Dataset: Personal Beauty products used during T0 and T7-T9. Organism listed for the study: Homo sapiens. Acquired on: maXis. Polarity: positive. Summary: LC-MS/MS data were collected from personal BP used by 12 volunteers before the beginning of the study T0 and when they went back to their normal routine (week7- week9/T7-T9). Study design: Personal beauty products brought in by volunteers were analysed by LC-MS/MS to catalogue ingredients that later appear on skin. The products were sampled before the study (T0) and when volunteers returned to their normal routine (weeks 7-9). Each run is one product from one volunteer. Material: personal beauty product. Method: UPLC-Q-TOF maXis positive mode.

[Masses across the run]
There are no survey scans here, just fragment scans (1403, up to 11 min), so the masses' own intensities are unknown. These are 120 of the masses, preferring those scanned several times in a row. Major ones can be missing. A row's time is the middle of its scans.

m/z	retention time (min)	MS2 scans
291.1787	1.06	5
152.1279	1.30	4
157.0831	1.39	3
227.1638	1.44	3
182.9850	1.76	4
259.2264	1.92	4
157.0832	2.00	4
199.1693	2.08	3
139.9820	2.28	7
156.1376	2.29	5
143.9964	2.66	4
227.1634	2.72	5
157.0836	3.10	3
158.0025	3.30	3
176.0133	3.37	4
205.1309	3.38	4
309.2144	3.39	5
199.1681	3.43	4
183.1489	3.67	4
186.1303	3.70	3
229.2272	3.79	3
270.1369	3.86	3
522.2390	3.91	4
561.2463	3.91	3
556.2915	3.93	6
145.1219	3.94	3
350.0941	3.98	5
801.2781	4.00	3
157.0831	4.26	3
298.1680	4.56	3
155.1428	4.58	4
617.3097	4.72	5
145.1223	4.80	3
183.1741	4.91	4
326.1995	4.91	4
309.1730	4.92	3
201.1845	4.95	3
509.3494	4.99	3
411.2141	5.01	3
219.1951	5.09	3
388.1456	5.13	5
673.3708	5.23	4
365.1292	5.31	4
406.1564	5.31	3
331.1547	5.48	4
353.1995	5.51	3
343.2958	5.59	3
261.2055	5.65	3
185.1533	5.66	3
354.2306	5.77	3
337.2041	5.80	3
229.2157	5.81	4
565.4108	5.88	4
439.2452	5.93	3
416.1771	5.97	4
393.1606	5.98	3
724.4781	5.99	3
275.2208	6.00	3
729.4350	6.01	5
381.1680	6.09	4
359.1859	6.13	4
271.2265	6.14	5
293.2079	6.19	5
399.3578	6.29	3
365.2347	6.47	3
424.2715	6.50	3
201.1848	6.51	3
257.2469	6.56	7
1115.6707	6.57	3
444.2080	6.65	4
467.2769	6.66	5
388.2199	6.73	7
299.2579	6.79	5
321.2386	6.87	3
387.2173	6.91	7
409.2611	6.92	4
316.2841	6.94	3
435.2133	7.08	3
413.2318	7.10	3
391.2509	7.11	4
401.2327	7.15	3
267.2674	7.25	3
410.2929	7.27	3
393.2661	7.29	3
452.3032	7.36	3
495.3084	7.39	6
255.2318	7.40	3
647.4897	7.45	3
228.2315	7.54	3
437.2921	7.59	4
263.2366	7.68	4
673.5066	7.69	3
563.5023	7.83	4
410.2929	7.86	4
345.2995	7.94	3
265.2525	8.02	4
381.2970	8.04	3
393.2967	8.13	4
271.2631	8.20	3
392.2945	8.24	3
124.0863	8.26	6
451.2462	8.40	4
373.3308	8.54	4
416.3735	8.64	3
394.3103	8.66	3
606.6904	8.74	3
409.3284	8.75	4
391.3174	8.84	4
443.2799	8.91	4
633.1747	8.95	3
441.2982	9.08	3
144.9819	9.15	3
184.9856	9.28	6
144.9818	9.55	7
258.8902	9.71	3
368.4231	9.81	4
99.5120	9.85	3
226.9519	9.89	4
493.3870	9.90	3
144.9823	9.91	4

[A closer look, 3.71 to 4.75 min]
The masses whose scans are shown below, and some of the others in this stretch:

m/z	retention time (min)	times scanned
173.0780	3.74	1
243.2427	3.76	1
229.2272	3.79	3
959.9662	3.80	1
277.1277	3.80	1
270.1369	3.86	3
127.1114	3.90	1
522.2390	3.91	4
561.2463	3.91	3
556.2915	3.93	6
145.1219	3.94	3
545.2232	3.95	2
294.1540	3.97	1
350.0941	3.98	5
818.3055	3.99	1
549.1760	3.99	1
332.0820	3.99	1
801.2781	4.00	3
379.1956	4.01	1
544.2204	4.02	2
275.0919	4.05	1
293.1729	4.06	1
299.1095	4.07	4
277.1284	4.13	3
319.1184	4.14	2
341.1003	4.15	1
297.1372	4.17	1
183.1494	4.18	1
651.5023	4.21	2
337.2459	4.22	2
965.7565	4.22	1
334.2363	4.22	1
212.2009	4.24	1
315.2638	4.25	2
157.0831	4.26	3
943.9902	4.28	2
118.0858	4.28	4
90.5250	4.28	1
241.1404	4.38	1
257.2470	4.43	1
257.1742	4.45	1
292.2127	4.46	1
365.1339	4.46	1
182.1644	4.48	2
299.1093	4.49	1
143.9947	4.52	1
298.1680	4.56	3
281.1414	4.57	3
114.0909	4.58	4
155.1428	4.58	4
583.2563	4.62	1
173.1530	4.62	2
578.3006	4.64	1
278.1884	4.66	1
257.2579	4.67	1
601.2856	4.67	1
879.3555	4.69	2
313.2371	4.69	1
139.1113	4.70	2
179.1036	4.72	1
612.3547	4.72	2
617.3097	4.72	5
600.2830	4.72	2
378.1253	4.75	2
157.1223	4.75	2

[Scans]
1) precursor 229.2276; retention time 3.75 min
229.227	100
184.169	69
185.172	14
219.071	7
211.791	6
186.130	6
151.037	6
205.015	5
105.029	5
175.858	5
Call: Ion formula probably C13H29N2O+. This spectrum alone may not be enough to confirm it. (p = 0.79).
Candidates for C13H28N2O [M+H]+, with the chance of each:
  N-[3-(dimethylamino)propyl]octanamide, CCCCCCCC(=O)NCCCN(C)C, p=55%
  something else, p=45%
Fragment ions:
  184.169: C11H22NO+
  229.227: precursor

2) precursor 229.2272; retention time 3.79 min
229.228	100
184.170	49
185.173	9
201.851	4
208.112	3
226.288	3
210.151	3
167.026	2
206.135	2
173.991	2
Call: Ion formula probably C13H29N2O+. This spectrum alone may not be enough to confirm it. (p = 0.72).
Candidates for C13H28N2O [M+H]+, with the chance of each:
  N-[3-(dimethylamino)propyl]octanamide, CCCCCCCC(=O)NCCCN(C)C, p=48%
  something else, p=52%
Fragment ions:
  184.170: C11H22NO+
  229.228: precursor

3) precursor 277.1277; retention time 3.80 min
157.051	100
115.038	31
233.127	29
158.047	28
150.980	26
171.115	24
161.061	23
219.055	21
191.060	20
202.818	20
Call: Ion formula probably C12H21O7+.

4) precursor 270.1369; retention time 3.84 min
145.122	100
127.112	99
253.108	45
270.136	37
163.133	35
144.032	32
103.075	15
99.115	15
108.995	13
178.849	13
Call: Low-mass fragments fit 163.133 C8H19O3+.

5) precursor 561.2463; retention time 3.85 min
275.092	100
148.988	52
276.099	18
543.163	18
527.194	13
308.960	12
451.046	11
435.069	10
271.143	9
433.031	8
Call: Ion formula probably C31H38NaO8+. (p = 0.59).
Fragment ions:
  275.092: C15H15O5+

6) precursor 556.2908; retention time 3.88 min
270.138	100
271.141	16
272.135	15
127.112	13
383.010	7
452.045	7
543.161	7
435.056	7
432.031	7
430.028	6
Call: Candidate ion formulas, none certain: C31H42NO8+, score 0.19; C26H47NNaO8S+, score 0.11.

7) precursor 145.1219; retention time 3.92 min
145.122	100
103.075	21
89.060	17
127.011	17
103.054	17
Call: C8H17O2+; most likely C8H16O2 as [M+H]+. No structure assigned. (p = 0.84).
Candidates for C8H16O2 [M+H]+, with the chance of each:
  octanoate, CCCCCCCC(=O)O, p=30%
  Methyl heptanoate, CCCCCCC(=O)OC, p=16%
  something else, p=54%
Fragment ions:
  103.075: C5H11O2+
  145.122: precursor

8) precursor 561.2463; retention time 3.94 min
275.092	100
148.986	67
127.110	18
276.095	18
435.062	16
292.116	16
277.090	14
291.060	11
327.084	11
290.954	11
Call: Ion formula probably C31H38NaO8+. (p = 0.54).
Fragment ions:
  275.092: C15H15O5+
  291.060: C16H12NaO4+

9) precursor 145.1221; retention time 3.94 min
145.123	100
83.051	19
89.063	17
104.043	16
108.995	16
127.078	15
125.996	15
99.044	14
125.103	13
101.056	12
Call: Ion formula probably C8H17O2+.

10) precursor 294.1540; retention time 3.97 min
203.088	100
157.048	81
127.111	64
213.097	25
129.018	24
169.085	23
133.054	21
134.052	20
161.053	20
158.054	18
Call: Ion formula probably C12H24NO7+. Some main peaks are unassigned, so the spectrum may be mixed.

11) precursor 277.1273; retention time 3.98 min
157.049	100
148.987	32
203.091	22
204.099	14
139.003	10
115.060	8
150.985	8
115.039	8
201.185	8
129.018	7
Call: Tentatively Triethyl citrate, CCOC(=O)CC(O)(CC(=O)OCC)C(=O)OCC (C12H20O7, [M+H]+). (p = 0.62). Class: Carboxylic acids and derivatives.
Candidates for C12H20O7 [M+H]+, with the chance of each:
  Triethyl citrate, CCOC(=O)CC(O)(CC(=O)OCC)C(=O)OCC, p=62%
  something else, p=38%
Fragment ions:
  115.039: C5H7O3+
  129.018: C5H5O4+
  157.049: C7H9O4+
  203.091: C9H15O5+

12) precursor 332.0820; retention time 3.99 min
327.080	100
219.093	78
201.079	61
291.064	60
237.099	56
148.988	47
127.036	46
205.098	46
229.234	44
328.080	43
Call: No annotation.

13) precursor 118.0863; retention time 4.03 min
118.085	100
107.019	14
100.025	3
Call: Ion formula probably C5H12NO2+. This scan alone may not settle the call.

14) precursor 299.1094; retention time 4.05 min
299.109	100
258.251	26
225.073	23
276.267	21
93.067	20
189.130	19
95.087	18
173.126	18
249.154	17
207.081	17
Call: Ion formula probably C12H20NaO7+. This scan alone may not settle the call. Some main peaks are unassigned, so the spectrum may be mixed.

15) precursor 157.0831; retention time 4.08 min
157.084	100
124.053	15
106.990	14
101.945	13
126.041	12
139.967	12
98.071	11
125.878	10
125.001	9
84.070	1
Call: Ion formula probably C6H14NaO3+. Another ion of the same compound would help confirm this.

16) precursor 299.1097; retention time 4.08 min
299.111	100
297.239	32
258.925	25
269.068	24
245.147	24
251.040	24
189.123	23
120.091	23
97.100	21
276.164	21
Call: Ion formula probably C12H20NaO7+. This scan alone may not settle the call. Some main peaks are unassigned, so the spectrum may be mixed.

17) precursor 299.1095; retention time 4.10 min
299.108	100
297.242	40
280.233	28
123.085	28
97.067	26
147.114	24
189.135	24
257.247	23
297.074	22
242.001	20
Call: The ion is C12H20NaO7+. Another ion of the same compound would help confirm this. Some main peaks are unassigned, so the spectrum may be mixed.

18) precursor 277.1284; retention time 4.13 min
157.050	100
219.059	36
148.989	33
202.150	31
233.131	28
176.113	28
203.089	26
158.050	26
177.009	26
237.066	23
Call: Triethyl citrate, CCOC(=O)CC(O)(CC(=O)OCC)C(=O)OCC or a close isomer (C12H20O7, [M+H]+). Some main peaks are unassigned, so the spectrum may be mixed.

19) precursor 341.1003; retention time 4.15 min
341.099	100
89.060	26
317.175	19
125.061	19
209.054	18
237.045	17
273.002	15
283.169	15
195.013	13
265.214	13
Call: Low-mass fragments fit 125.061 C7H9O2+, 89.060 C4H9O2+. Often a marker: 89.060 (polyethylene glycol unit); isomers are possible.

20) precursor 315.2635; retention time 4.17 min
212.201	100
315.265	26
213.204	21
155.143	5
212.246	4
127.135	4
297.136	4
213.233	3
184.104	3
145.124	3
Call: Tentatively 2-[3-(decanoylamino)propyl-dimethylazaniumyl]acetate, CCCCCCCCCC(=O)NCCC[N+](C)(C)CC(=O)[O-] (C17H34N2O3, [M+H]+). This scan alone may not settle the call. (p = 0.61).
Candidates for C17H34N2O3 [M+H]+, with the chance of each:
  2-[3-(decanoylamino)propyl-dimethylazaniumyl]acetate, CCCCCCCCCC(=O)NCCC[N+](C)(C)CC(=O)[O-], p=61%
  something else, p=39%
Fragment ions:
  155.143: C10H19O+
  212.201: C13H26NO+
  315.265: precursor

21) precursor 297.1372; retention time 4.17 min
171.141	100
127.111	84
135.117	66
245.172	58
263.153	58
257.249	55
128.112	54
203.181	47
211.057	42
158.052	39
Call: Low-mass fragments fit 135.117 C10H15+.

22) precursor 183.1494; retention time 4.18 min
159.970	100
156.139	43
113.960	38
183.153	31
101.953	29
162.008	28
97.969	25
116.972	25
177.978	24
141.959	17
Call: The ion is C10H19N2O+. This scan alone may not settle the call. Some main peaks are unassigned, so the spectrum may be mixed.

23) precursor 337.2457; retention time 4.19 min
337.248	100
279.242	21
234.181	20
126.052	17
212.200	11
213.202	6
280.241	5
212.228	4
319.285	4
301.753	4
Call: Comes out with scan 20, and the two masses fit one molecule, C17H34N2O3, as [M+H]+ there and [M+Na]+ here. The ion is then C17H34N2NaO3+.
Fragment ions:
  126.052: C4H9NNaO2+
  212.200: C13H26NO+
  234.181: C13H25NNaO+
  337.248: precursor

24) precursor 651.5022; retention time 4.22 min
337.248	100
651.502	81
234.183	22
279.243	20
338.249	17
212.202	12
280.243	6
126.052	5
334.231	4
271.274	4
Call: Appears at about the same time as scan 20, and the two masses fit one molecule, C17H34N2O3, as [M+H]+ there and [2M+Na]+ here. That would make the ion C34H68N4NaO6+.
Fragment ions:
  212.202: C13H26NO+
  334.231: C15H32N3O5+
  651.502: precursor

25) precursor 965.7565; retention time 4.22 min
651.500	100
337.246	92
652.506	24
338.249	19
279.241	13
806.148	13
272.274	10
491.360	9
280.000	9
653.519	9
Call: Ion formula probably C62H102NaO6+. Another ion of the same compound would help confirm this. Some main peaks are unassigned, so the spectrum may be mixed.

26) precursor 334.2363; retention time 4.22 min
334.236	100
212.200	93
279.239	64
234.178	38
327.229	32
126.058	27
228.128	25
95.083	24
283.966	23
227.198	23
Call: Ion formula probably C20H32NO3+. This scan alone may not settle the call. Some main peaks are unassigned, so the spectrum may be mixed.

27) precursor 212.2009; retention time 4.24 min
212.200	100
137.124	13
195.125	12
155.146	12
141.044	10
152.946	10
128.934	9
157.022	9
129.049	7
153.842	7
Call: Ion formula probably C13H26NO+. This scan alone may not settle the call.

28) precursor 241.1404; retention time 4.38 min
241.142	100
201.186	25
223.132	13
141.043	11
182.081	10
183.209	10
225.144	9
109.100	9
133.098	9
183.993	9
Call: The ion is C11H22NaO4+. Another ion of the same compound would help confirm this.

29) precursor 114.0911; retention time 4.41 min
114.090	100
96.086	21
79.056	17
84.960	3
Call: Ion formula probably C6H12NO+.

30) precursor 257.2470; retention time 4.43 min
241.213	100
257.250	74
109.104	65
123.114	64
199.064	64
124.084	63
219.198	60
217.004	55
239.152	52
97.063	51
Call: Ion formula probably C16H33O2+. Some main peaks are unassigned, so the spectrum may be mixed.

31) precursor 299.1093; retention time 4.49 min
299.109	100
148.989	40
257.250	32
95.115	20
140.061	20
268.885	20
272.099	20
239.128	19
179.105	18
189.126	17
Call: The ion is C12H20NaO7+. Another ion of the same compound would help confirm this.

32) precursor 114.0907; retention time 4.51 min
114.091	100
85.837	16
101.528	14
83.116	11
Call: The ion is C6H12NO+. This scan alone may not settle the call.

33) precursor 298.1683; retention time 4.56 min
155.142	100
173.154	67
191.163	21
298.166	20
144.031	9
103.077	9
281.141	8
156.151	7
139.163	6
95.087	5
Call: The ion is C12H28NO5S+. Another ion of the same compound would help confirm this. (p = 0.91).
Fragment ions:
  95.087: C7H11+
  103.077: C5H11O2+
  155.142: C10H19O+
  173.154: C10H21O2+
  191.163: C10H23O3+
  281.141: C12H25O5S+
  298.166: precursor

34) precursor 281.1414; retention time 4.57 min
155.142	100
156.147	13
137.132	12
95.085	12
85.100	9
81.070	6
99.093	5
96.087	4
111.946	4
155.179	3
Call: Tentatively 2-decanoyloxyethanesulfonic acid, CCCCCCCCCC(=O)OCCS(=O)(=O)O or a related isomer (C12H24O5S, [M+H]+). (p = 0.51).
Candidates for C12H24O5S [M+H]+, with the chance of each:
  2-decanoyloxyethanesulfonic acid, CCCCCCCCCC(=O)OCCS(=O)(=O)O, p=43%
  something else, p=57%
Fragment ions:
  81.070: C6H9+
  85.100: C6H13+
  95.085: C7H11+
  137.132: C10H17+
  155.142: C10H19O+

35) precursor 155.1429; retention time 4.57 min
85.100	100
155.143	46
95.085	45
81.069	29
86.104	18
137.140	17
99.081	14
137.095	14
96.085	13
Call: The ion is C10H19O+. (p = 1.00).
Candidates for C10H20O2 [M+H-H2O]+, with the chance of each:
  Capric acid, CCCCCCCCCC(=O)O, p=12%
  3-hydroxydecan-4-one, CCCCCCC(=O)C(O)CC, p=4%
  something else, p=84%
Fragment ions:
  81.069: C6H9+
  85.100: C6H13+
  95.085: C7H11+
  99.081: C6H11O+
  155.143: precursor

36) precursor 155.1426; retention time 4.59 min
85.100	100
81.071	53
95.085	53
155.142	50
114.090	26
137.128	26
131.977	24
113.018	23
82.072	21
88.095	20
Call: The ion is C10H19O+. This scan alone may not settle the call. (p = 0.91).
Candidates for C10H18O [M+H]+, with the chance of each:
  6-isopropyl-1-oxaspiro[2.5]octane, CC(C)C1CCC2(CC1)CO2, p=8%
  Terpinen-4-ol, CC1=CCC(O)(C(C)C)CC1, p=7%
  Alpha-Terpineol, CC1=CCC(C(C)(C)O)CC1, p=5%
  isopulegol, C=C(C)C1CCC(C)CC1O, p=4%
  something else, p=76%
Fragment ions:
  81.071: C6H9+
  85.100: C6H13+
  95.085: C7H11+
  155.142: precursor

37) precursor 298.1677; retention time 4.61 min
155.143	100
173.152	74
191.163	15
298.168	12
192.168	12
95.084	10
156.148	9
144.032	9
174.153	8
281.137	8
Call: Comes out with scan 34, and the two masses fit one molecule, C12H24O5S, as [M+H]+ there and [M+NH4]+ here. So this ion is probably C12H28NO5S+.
Fragment ions:
  95.084: C7H11+
  155.143: C10H19O+
  191.163: C10H23O3+
  298.168: precursor

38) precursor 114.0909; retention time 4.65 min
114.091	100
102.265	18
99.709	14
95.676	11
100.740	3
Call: The ion is C6H12NO+. This scan alone may not settle the call.

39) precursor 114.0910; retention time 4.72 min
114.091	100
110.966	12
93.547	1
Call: Ion formula probably C6H12NO+. This scan alone may not settle the call.

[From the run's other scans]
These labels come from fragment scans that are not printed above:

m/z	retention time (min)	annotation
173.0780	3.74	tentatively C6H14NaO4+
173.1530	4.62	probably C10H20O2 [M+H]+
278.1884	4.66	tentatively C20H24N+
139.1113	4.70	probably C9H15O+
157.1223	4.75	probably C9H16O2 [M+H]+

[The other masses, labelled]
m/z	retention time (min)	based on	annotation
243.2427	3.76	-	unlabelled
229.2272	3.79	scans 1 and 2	tentatively C13H29N2O+
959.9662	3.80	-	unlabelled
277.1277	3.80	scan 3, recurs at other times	tentatively C12H21O7+ (perhaps background, or a peak's tail)
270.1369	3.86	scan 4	unlabelled
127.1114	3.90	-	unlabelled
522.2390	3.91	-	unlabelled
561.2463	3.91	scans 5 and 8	tentatively C31H38NaO8+
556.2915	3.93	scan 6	unlabelled
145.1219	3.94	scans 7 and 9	probably C8H16O2 [M+H]+
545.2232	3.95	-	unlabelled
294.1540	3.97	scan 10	tentatively C12H24NO7+ (the spectrum may be mixed)
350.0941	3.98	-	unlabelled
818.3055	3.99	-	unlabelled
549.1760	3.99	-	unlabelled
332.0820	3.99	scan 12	unlabelled
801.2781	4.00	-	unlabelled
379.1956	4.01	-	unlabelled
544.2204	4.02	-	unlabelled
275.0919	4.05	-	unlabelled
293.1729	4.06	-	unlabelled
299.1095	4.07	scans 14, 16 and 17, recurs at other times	tentatively C12H20NaO7+ (the spectrum may be mixed) (perhaps background, or a peak's tail)
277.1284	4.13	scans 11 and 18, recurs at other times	likely Triethyl citrate or an isomer, C12H20O7 [M+H]+ (the spectrum may be mixed), usually a lab contaminant (perhaps background, or a peak's tail)
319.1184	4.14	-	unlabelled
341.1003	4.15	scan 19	unlabelled
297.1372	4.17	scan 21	unlabelled
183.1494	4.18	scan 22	probably C10H19N2O+ (the spectrum may be mixed)
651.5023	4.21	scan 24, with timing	probably [2M+Na]+ of the molecule that gives 315.2638 (C17H34N2O3), usually a lab contaminant
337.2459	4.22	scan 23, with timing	probably [M+Na]+ of the molecule that gives 315.2638 (C17H34N2O3), usually a lab contaminant
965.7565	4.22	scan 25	tentatively C62H102NaO6+ (the spectrum may be mixed)
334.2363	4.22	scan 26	tentatively C20H32NO3+ (the spectrum may be mixed)
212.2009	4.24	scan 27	tentatively C13H26NO+
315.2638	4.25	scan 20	tentatively 2-[3-(decanoylamino)propyl-dimethylazaniumyl]acetate, C17H34N2O3 [M+H]+, usually a lab contaminant
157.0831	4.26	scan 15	tentatively C6H14NaO3+
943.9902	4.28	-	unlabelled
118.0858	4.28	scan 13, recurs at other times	tentatively C5H12NO2+ (perhaps background, or a peak's tail)
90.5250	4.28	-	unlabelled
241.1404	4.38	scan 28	probably C11H22NaO4+
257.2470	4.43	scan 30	tentatively C16H33O2+ (the spectrum may be mixed)
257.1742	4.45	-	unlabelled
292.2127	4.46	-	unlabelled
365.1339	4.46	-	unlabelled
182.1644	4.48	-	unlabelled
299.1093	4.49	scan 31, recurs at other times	probably C12H20NaO7+ (perhaps background, or a peak's tail)
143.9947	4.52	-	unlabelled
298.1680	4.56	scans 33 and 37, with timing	probably [M+NH4]+ of the molecule that gives 281.1414 (tentatively 2-decanoyloxyethanesulfonic acid or an isomer)
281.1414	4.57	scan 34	tentatively 2-decanoyloxyethanesulfonic acid or an isomer, C12H24O5S [M+H]+
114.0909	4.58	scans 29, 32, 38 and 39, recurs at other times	tentatively C6H12NO+ (perhaps background, or a peak's tail)
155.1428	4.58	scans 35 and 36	C10H19O+
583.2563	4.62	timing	probably [2M+Na]+ of the molecule that gives 281.1414 (tentatively 2-decanoyloxyethanesulfonic acid or an isomer)
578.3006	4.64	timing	probably [2M+NH4]+ of the molecule that gives 281.1414 (tentatively 2-decanoyloxyethanesulfonic acid or an isomer)
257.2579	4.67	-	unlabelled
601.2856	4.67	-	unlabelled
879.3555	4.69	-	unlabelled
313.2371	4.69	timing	probably [2M+H]+ of the molecule that gives 157.1223 (C9H16O2)
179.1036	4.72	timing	probably [M+Na]+ of the molecule that gives 157.1223 (C9H16O2)
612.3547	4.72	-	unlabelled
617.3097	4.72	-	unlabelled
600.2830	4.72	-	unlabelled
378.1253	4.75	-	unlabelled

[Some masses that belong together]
- At 4.25 min, 3 masses probably come from one molecule, tentatively 2-[3-(decanoylamino)propyl-dimethylazaniumyl]acetate (C17H34N2O3), usually a lab contaminant: 315.2638 [M+H]+, 337.2459 [M+Na]+ and 651.5023 [2M+Na]+.
- At 4.57 min, 4 masses probably come from one molecule, tentatively 2-decanoyloxyethanesulfonic acid or an isomer (C12H24O5S): 281.1414 [M+H]+, 298.1680 [M+NH4]+, 583.2563 [2M+Na]+ and 578.3006 [2M+NH4]+.
- At 4.75 min, 3 masses probably come from one molecule, C9H16O2: 157.1223 [M+H]+, 179.1036 [M+Na]+ and 313.2371 [2M+H]+.